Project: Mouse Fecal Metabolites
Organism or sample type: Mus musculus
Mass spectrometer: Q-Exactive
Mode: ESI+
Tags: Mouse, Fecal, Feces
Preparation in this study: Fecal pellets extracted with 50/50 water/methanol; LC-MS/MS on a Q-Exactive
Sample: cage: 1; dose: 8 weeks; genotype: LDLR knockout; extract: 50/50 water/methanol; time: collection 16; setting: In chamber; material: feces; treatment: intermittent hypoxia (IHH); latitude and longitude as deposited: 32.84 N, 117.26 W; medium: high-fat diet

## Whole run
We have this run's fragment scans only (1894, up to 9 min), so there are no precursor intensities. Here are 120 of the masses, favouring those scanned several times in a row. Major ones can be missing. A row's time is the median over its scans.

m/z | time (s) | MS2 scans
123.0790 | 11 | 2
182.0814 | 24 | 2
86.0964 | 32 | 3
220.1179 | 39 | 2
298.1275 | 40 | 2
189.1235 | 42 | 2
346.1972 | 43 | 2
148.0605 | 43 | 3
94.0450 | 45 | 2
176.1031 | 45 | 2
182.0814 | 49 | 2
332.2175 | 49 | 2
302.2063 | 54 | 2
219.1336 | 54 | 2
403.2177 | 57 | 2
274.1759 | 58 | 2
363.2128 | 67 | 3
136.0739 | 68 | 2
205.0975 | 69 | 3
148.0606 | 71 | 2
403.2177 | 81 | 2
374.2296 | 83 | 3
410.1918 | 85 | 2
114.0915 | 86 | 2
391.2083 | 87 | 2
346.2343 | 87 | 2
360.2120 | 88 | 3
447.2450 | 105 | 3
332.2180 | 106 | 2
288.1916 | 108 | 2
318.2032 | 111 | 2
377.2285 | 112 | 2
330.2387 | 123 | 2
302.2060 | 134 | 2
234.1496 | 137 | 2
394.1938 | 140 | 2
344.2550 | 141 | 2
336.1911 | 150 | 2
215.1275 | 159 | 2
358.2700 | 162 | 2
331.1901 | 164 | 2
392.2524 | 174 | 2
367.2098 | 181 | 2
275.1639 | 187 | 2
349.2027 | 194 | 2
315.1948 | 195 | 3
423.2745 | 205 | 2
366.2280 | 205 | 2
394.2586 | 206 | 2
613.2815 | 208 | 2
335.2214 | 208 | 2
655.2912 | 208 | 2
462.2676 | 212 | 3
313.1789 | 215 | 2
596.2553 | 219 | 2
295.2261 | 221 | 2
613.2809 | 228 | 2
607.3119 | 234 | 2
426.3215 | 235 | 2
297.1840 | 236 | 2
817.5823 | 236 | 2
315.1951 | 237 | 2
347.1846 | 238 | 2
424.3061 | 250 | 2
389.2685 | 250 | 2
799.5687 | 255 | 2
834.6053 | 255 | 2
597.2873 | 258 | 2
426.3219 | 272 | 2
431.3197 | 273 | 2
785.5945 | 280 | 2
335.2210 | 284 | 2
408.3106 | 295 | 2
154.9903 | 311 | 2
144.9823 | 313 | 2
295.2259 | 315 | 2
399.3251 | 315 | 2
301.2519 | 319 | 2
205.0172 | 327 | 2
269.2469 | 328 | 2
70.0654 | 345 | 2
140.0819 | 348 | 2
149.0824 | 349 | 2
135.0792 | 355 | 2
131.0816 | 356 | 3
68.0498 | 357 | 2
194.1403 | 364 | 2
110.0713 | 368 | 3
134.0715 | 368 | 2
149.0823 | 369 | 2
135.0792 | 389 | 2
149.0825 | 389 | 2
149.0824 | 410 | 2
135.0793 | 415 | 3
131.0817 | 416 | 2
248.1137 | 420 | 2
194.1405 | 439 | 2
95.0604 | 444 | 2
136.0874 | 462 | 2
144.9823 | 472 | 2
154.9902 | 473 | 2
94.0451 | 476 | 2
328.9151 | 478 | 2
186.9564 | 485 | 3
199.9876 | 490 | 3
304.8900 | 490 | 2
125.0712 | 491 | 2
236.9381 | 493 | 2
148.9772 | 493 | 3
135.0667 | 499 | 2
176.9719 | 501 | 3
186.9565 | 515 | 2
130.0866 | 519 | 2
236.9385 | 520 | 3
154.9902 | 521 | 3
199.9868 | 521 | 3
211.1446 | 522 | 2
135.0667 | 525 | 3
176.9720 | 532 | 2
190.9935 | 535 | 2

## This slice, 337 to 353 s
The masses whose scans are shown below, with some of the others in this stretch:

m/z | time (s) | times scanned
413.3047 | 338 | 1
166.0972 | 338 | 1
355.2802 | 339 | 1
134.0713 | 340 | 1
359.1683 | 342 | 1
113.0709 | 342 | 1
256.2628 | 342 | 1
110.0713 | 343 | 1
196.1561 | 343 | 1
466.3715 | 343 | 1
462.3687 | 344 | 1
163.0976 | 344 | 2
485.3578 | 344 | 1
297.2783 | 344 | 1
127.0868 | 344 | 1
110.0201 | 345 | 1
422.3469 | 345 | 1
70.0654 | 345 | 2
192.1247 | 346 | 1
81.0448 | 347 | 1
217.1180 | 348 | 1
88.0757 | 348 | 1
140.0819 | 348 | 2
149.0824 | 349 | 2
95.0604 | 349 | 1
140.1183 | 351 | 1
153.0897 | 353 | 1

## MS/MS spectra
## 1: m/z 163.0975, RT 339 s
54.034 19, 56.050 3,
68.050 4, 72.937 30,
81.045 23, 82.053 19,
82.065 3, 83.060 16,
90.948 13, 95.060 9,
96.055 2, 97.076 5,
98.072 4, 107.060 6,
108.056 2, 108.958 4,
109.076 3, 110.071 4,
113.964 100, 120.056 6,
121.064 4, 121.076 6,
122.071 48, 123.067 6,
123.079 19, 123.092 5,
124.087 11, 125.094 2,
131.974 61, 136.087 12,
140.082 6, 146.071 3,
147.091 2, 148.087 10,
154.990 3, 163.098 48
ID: Ion formula C8H11N4+; adduct and structure open.

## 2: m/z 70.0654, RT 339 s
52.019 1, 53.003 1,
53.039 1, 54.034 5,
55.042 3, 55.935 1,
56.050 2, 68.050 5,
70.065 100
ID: Ion C4H8N+, likely [M+H]+ of C4H7N; structure open. Confidence 0.98.
Annotated peaks:
- 53.039 C4H5+ loss of NH3
- 54.034 C3H4N+ loss of CH4
- 56.050 C3H6N+ loss of CH2
- 70.065 precursor
Ranked candidates for C4H7N [M+H]+:
- 1-Pyrroline, C1=NCCC1, p=15%
- 2-methylcyclopropan-1-imine, CC1CC1=N, p=4%
- something else, p=81%

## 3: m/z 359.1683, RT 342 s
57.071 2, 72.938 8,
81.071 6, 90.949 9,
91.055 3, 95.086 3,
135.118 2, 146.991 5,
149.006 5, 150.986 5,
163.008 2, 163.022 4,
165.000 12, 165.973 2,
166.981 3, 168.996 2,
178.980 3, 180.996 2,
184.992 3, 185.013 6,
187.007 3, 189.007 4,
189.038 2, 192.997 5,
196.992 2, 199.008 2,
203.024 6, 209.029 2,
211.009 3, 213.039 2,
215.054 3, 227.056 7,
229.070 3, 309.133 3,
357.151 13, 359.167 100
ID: Likely iron adduct ion: FeC17H34NOCl+. A better scan would help confirm this. Confidence 0.71.

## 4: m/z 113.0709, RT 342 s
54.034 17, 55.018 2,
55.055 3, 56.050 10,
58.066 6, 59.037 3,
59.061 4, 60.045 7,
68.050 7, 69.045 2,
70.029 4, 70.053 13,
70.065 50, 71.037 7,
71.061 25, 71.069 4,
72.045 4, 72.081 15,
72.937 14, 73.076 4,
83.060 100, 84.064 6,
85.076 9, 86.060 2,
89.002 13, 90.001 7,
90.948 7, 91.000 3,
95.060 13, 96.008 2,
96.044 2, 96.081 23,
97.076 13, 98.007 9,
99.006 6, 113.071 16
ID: Ion C5H9N2O+, likely [M+H]+ of C5H8N2O; structure open. Confidence 0.78.
Annotated peaks:
- 54.034 C3H4N+ loss of C2H5NO
- 56.050 C3H6N+ loss of C2H3NO
- 58.066 C3H8N+ loss of C2HNO
- 59.061 C2H7N2+ loss of C3H2O
- 60.045 C2H6NO+ loss of C3H3N
- 68.050 C4H6N+ loss of CH3NO
- 70.029 C3H4NO+ loss of C2H5N
- 70.065 C4H8N+ loss of HNCO
- 71.061 C3H7N2+ loss of C2H2O
- 72.045 C3H6NO+ loss of C2H3N
- 83.060 C4H7N2+ loss of CH2O
- 85.076 C4H9N2+ loss of CO
- 95.060 C5H7N2+ loss of H2O
- 113.071 precursor

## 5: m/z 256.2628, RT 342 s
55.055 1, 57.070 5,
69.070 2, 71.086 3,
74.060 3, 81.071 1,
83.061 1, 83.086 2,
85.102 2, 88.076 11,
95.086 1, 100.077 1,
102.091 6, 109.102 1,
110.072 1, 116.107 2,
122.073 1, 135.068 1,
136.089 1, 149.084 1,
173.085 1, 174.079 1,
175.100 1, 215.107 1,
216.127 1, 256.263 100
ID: [M+H]+ of C16H33NO; probably Palmitamide, CCCCCCCCCCCCCCCC(N)=O or a near isomer. Confidence 0.85. Class: Fatty Acyls.
Annotated peaks:
- 55.055 C4H7+
- 57.070 C4H9+ loss of C12H25NO
- 69.070 C5H9+ loss of C11H25NO
- 71.086 C5H11+ loss of C11H23NO
- 74.060 C3H8NO+ loss of C13H26
- 81.071 C6H9+
- 83.086 C6H11+ loss of C10H23NO
- 85.102 C6H13+ loss of C10H21NO
- 88.076 C4H10NO+ loss of C12H24
- 95.086 C7H11+
- 100.077 C5H10NO+ loss of C11H24
- 102.091 C5H12NO+ loss of C11H22
- 109.102 C8H13+
- 116.107 C6H14NO+ loss of C10H20
- 256.263 precursor

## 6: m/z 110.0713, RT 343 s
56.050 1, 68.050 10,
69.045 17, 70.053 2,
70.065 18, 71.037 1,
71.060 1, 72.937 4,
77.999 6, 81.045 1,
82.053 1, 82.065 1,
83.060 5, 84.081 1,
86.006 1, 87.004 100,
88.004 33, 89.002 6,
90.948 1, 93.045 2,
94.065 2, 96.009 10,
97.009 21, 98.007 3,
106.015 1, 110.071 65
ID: Ion formula C5H8N3+; adduct and structure open. A better scan would help confirm this. Much of the strong signal is not assigned to this ion.

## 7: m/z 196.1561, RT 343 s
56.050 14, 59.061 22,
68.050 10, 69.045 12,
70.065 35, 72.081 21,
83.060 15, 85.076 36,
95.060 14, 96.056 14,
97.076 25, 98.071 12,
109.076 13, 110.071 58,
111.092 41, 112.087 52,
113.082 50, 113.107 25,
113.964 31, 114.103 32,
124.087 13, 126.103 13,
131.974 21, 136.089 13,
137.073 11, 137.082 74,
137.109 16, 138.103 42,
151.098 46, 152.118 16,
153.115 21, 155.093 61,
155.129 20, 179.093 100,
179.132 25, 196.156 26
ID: Ion formula probably C9H18N5+. Confidence 0.88.
Annotated peaks:
- 56.050 C3H6N+ loss of C6H12N4
- 59.061 C2H7N2+ loss of C7H11N3
- 68.050 C4H6N+ loss of C5H12N4
- 69.045 C3H5N2+ loss of C6H13N3
- 70.065 C4H8N+ loss of C5H10N4
- 72.081 C4H10N+ loss of C5H8N4
- 83.060 C4H7N2+ loss of C5H11N3
- 85.076 C4H9N2+ loss of C5H9N3
- 95.060 C5H7N2+ loss of C4H11N3
- 96.056 C4H6N3+ loss of C5H12N2
- 97.076 C5H9N2+ loss of C4H9N3
- 98.071 C4H8N3+ loss of C5H10N2
- 109.076 C6H9N2+ loss of C3H9N3
- 110.071 C5H8N3+ loss of C4H10N2
- 111.092 C6H11N2+ loss of C3H7N3
- 112.087 C5H10N3+ loss of C4H8N2
- 113.082 C4H9N4+ loss of C5H9N
- 113.107 C6H13N2+ loss of C3H5N3
- 114.103 C5H12N3+ loss of C4H6N2
- 124.087 C6H10N3+ loss of C3H8N2
- 126.103 C6H12N3+ loss of C3H6N2
- 137.082 C6H9N4+ loss of C3H9N
- 138.103 C7H12N3+ loss of C2H6N2
- 151.098 C7H11N4+ loss of C2H7N
- 152.118 C8H14N3+ loss of CH4N2
- 155.129 C7H15N4+ loss of C2H3N
- 196.156 precursor

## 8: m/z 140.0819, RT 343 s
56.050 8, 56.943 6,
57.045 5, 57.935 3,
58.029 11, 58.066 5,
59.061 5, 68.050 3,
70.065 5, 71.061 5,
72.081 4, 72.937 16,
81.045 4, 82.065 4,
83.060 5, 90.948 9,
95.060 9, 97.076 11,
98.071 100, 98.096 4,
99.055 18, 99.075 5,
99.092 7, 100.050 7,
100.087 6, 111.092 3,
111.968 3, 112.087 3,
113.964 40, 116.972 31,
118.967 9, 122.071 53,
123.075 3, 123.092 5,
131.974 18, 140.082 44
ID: Ion C6H10N3O+, likely [M+H]+ of C6H9N3O; structure open. Confidence 0.83.
Annotated peaks:
- 56.050 C3H6N+ loss of C3H4N2O
- 57.045 C2H5N2+ loss of C4H5NO
- 58.029 C2H4NO+ loss of C4H6N2
- 58.066 C3H8N+ loss of C3H2N2O
- 59.061 C2H7N2+ loss of C4H3NO
- 70.065 C4H8N+ loss of C2H2N2O
- 71.061 C3H7N2+ loss of C3H3NO
- 81.045 C4H5N2+ loss of C2H5NO
- 82.065 C5H8N+ loss of CH2N2O
- 83.060 C4H7N2+ loss of C2H3NO
- 95.060 C5H7N2+ loss of CH3NO
- 97.076 C5H9N2+ loss of HNCO
- 98.071 C4H8N3+ loss of C2H2O
- 99.055 C4H7N2O+ loss of C2H3N
- 100.050 C3H6N3O+ loss of C3H4
- 122.071 C6H8N3+ loss of H2O
- 140.082 precursor

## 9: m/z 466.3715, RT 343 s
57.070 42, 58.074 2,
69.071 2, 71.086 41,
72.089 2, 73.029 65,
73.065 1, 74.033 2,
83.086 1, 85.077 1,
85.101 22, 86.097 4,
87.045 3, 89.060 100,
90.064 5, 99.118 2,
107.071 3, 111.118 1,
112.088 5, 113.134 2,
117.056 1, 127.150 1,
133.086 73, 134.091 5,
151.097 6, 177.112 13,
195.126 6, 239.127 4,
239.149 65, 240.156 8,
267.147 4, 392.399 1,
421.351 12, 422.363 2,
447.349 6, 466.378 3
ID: Ion C24H52NO7+, likely [M+NH4]+ of C24H48O7; structure open. Confidence 0.81. Class: Carboxylic acids and derivatives. A better scan would help confirm this.
Annotated peaks:
- 57.070 C4H9+
- 71.086 C5H11+
- 73.029 C3H5O2+
- 85.101 C6H13+
- 151.097 C6H15O4+
- 239.127 C13H19O4+
- 239.149 C10H23O6+
- 421.351 C23H49O6+ loss of CH3NO
- 466.378 precursor
Ranked candidates for C24H48O7 [M+NH4]+:
- CCCCCCCCCCCCCC(=O)OCCOCCOCCOCCOCCO, p=6%
- CCCCCCCCCCCCCOCCOCCOCCOCCOCCOC=O (in silico), p=5%
- CCCCCCCCCCCCOCCOCCOCCOCCOCCOC(C)=O, p=3%
- something else, p=86%

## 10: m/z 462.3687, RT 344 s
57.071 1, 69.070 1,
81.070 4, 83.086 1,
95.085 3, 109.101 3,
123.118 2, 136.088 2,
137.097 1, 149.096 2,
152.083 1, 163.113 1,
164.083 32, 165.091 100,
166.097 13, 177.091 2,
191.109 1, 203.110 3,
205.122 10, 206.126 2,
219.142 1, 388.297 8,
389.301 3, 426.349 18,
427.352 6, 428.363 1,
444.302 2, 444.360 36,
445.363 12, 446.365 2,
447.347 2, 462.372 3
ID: Ion formula probably C29H49O4+. The selected precursor is its M+1 isotope peak. Confidence 0.73.

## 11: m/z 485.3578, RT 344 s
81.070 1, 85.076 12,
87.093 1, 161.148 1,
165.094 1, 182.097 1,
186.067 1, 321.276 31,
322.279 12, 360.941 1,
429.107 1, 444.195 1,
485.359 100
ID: Ion formula probably C29H50NaO4+. Another ion of the same compound would help confirm this. Confidence 0.66.
Annotated peaks:
- 321.276 C19H38NaO2+ loss of C10H12O2
- 485.359 precursor

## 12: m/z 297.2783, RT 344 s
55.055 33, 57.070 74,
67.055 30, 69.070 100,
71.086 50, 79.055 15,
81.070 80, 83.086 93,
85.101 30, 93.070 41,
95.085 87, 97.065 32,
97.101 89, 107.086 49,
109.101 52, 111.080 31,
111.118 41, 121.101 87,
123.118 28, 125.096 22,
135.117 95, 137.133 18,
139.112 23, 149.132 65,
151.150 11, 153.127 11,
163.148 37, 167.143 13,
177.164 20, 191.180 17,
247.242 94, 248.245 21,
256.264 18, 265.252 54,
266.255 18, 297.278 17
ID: Tentatively the lipid FA 18:1 methyl ester (C19H36O2, [M+H]+). Confidence 0.64.
Annotated peaks:
- 55.055 C4H7+
- 57.070 C4H9+
- 67.055 C5H7+
- 69.070 C5H9+
- 71.086 C5H11+
- 79.055 C6H7+
- 81.070 C6H9+
- 83.086 C6H11+
- 85.101 C6H13+
- 93.070 C7H9+
- 95.085 C7H11+
- 97.065 C6H9O+
- 97.101 C7H13+
- 107.086 C8H11+
- 109.101 C8H13+ loss of C11H24O2
- 111.080 C7H11O+ loss of C12H26O
- 121.101 C9H13+
- 125.096 C8H13O+ loss of C11H24O
- 135.117 C10H15+
- 137.133 C10H17+ loss of C9H20O2
- 139.112 C9H15O+ loss of C10H22O
- 149.132 C11H17+
- 153.127 C10H17O+ loss of C9H20O
- 163.148 C12H19+
- 167.143 C11H19O+ loss of C8H18O
- 247.242 C18H31+
- 265.252 C18H33O+ loss of CH4O
- 297.278 precursor

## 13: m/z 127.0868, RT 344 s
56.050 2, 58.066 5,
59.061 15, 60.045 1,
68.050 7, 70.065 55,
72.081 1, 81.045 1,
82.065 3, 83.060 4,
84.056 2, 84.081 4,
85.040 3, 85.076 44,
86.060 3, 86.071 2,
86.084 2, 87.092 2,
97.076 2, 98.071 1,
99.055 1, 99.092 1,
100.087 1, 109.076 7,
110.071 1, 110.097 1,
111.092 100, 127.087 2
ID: Ion C6H11N2O+, likely [M+H]+ of C6H10N2O; structure open. Confidence 0.85.
Annotated peaks:
- 58.066 C3H8N+ loss of C3H3NO
- 59.061 C2H7N2+ loss of C4H4O
- 68.050 C4H6N+ loss of C2H5NO
- 70.065 C4H8N+ loss of C2H3NO
- 83.060 C4H7N2+ loss of C2H4O
- 85.076 C4H9N2+ loss of C2H2O
- 109.076 C6H9N2+ loss of H2O
- 127.087 precursor

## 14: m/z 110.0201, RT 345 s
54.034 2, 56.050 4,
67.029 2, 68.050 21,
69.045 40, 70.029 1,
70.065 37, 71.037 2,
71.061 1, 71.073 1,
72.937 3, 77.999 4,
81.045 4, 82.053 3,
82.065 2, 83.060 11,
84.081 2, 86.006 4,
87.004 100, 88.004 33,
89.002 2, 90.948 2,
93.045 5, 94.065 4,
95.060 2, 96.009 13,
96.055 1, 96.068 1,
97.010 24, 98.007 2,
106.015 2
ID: No formula scored well. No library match.

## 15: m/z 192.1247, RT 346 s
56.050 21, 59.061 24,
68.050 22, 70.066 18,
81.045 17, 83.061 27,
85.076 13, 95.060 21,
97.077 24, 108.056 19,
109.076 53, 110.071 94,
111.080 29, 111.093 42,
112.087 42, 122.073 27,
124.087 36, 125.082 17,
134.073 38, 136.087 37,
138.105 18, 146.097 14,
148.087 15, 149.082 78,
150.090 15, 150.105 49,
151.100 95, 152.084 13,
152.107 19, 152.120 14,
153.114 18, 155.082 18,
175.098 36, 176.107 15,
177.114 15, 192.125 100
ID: Ion formula probably C9H14N5+. Confidence 0.88.
Annotated peaks:
- 56.050 C3H6N+ loss of C6H8N4
- 59.061 C2H7N2+ loss of C7H7N3
- 68.050 C4H6N+ loss of C5H8N4
- 70.066 C4H8N+ loss of C5H6N4
- 81.045 C4H5N2+ loss of C5H9N3
- 83.061 C4H7N2+ loss of C5H7N3
- 85.076 C4H9N2+ loss of C5H5N3
- 95.060 C5H7N2+ loss of C4H7N3
- 97.077 C5H9N2+ loss of C4H5N3
- 108.056 C5H6N3+ loss of C4H8N2
- 109.076 C6H9N2+ loss of C3H5N3
- 110.071 C5H8N3+ loss of C4H6N2
- 112.087 C5H10N3+ loss of C4H4N2
- 124.087 C6H10N3+ loss of C3H4N2
- 125.082 C5H9N4+ loss of C4H5N
- 136.087 C7H10N3+ loss of C2H4N2
- 148.087 C8H10N3+ loss of CH4N2
- 149.082 C7H9N4+ loss of C2H5N
- 150.090 C7H10N4+•
- 153.114 C7H13N4+ loss of C2HN
- 175.098 C9H11N4+ loss of NH3
- 192.125 precursor

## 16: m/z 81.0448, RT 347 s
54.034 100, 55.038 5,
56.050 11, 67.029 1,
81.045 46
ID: Ion C4H5N2+, likely [M+H]+ of C4H4N2; structure open. Confidence 0.90.
Annotated peaks:
- 54.034 C3H4N+ loss of HCN
- 81.045 precursor
Ranked candidates:
- Pyrimidine, c1cncnc1 as [M+H]+, p=16%
- 1H-imidazol-5-ylmethanol, OCc1cnc[nH]1 as [M+H-H2O]+, p=7%
- Pyrazine, c1cnccn1 as [M+H]+, p=3%
- something else, p=74%

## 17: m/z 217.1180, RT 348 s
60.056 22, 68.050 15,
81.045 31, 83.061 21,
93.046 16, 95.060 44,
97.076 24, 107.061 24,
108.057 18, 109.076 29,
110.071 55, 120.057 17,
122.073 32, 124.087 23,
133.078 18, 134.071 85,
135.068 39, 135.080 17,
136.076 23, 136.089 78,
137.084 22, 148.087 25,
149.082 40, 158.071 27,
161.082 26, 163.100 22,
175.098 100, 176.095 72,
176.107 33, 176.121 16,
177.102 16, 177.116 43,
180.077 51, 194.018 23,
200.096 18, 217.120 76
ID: Ion formula probably C10H13N6+. This spectrum alone may not be enough to confirm it. Confidence 0.62.
Annotated peaks:
- 68.050 C4H6N+ loss of C6H7N5
- 81.045 C4H5N2+ loss of C6H8N4
- 83.061 C4H7N2+ loss of C6H6N4
- 93.046 C5H5N2+ loss of C5H8N4
- 95.060 C5H7N2+ loss of C5H6N4
- 97.076 C5H9N2+ loss of C5H4N4
- 107.061 C6H7N2+ loss of C4H6N4
- 108.057 C5H6N3+ loss of C5H7N3
- 109.076 C6H9N2+ loss of C4H4N4
- 110.071 C5H8N3+ loss of C5H5N3
- 124.087 C6H10N3+ loss of C4H3N3
- 134.071 C7H8N3+ loss of C3H5N3
- 148.087 C8H10N3+ loss of C2H3N3
- 149.082 C7H9N4+ loss of C3H4N2
- 158.071 C9H8N3+ loss of CH5N3
- 161.082 C8H9N4+ loss of C2H4N2
- 175.098 C9H11N4+ loss of CH2N2
- 176.107 C9H12N4+•
- 217.120 precursor

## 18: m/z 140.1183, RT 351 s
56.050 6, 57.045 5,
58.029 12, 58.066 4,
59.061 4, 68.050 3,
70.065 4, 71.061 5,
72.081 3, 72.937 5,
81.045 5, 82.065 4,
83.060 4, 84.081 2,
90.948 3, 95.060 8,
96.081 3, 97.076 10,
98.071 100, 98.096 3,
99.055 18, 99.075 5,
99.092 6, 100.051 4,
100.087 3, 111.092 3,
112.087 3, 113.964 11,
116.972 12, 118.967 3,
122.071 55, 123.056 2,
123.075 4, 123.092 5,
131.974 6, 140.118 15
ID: Ion formula C7H14N3+; adduct and structure open.

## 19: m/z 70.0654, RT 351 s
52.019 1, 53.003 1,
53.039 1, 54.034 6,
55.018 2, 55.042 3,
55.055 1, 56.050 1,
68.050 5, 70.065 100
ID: Ion C4H8N+, likely [M+H]+ of C4H7N; structure open. Confidence 0.99.
Annotated peaks:
- 53.039 C4H5+ loss of NH3
- 54.034 C3H4N+ loss of CH4
- 56.050 C3H6N+ loss of CH2
- 70.065 precursor
Ranked candidates for C4H7N [M+H]+:
- 1-Pyrroline, C1=NCCC1, p=15%
- 2-methylcyclopropan-1-imine, CC1CC1=N, p=4%
- something else, p=81%

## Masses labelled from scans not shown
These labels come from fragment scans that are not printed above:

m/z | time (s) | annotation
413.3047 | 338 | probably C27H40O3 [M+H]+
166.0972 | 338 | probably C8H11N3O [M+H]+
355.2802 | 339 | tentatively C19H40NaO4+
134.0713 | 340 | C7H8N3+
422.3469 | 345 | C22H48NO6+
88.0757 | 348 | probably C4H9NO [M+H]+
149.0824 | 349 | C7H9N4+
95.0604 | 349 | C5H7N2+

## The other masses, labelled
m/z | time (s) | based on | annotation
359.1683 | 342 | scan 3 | probably an iron adduct ion
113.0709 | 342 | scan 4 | probably C5H8N2O [M+H]+
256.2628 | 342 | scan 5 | likely Palmitamide or an isomer, C16H33NO [M+H]+, usually a lab contaminant
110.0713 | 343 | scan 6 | probably C5H8N3+ (the spectrum may be mixed)
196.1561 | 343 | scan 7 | tentatively C9H18N5+
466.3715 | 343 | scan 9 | probably C24H48O7 [M+NH4]+
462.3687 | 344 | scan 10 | perhaps an isotope peak of C29H49O4+
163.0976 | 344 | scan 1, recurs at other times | probably C8H11N4+ (perhaps background, or a peak's tail)
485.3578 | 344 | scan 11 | tentatively C29H50NaO4+
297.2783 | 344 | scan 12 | tentatively FA 18:1 methyl ester, C19H36O2 [M+H]+
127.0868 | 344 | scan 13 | probably C6H10N2O [M+H]+
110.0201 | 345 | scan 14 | unassigned
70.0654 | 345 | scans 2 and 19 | probably C4H7N [M+H]+
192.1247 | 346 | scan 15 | tentatively C9H14N5+
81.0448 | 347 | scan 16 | probably C4H4N2 [M+H]+
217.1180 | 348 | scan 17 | tentatively C10H13N6+
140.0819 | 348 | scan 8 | probably C6H9N3O [M+H]+
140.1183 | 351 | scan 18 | probably C7H14N3+
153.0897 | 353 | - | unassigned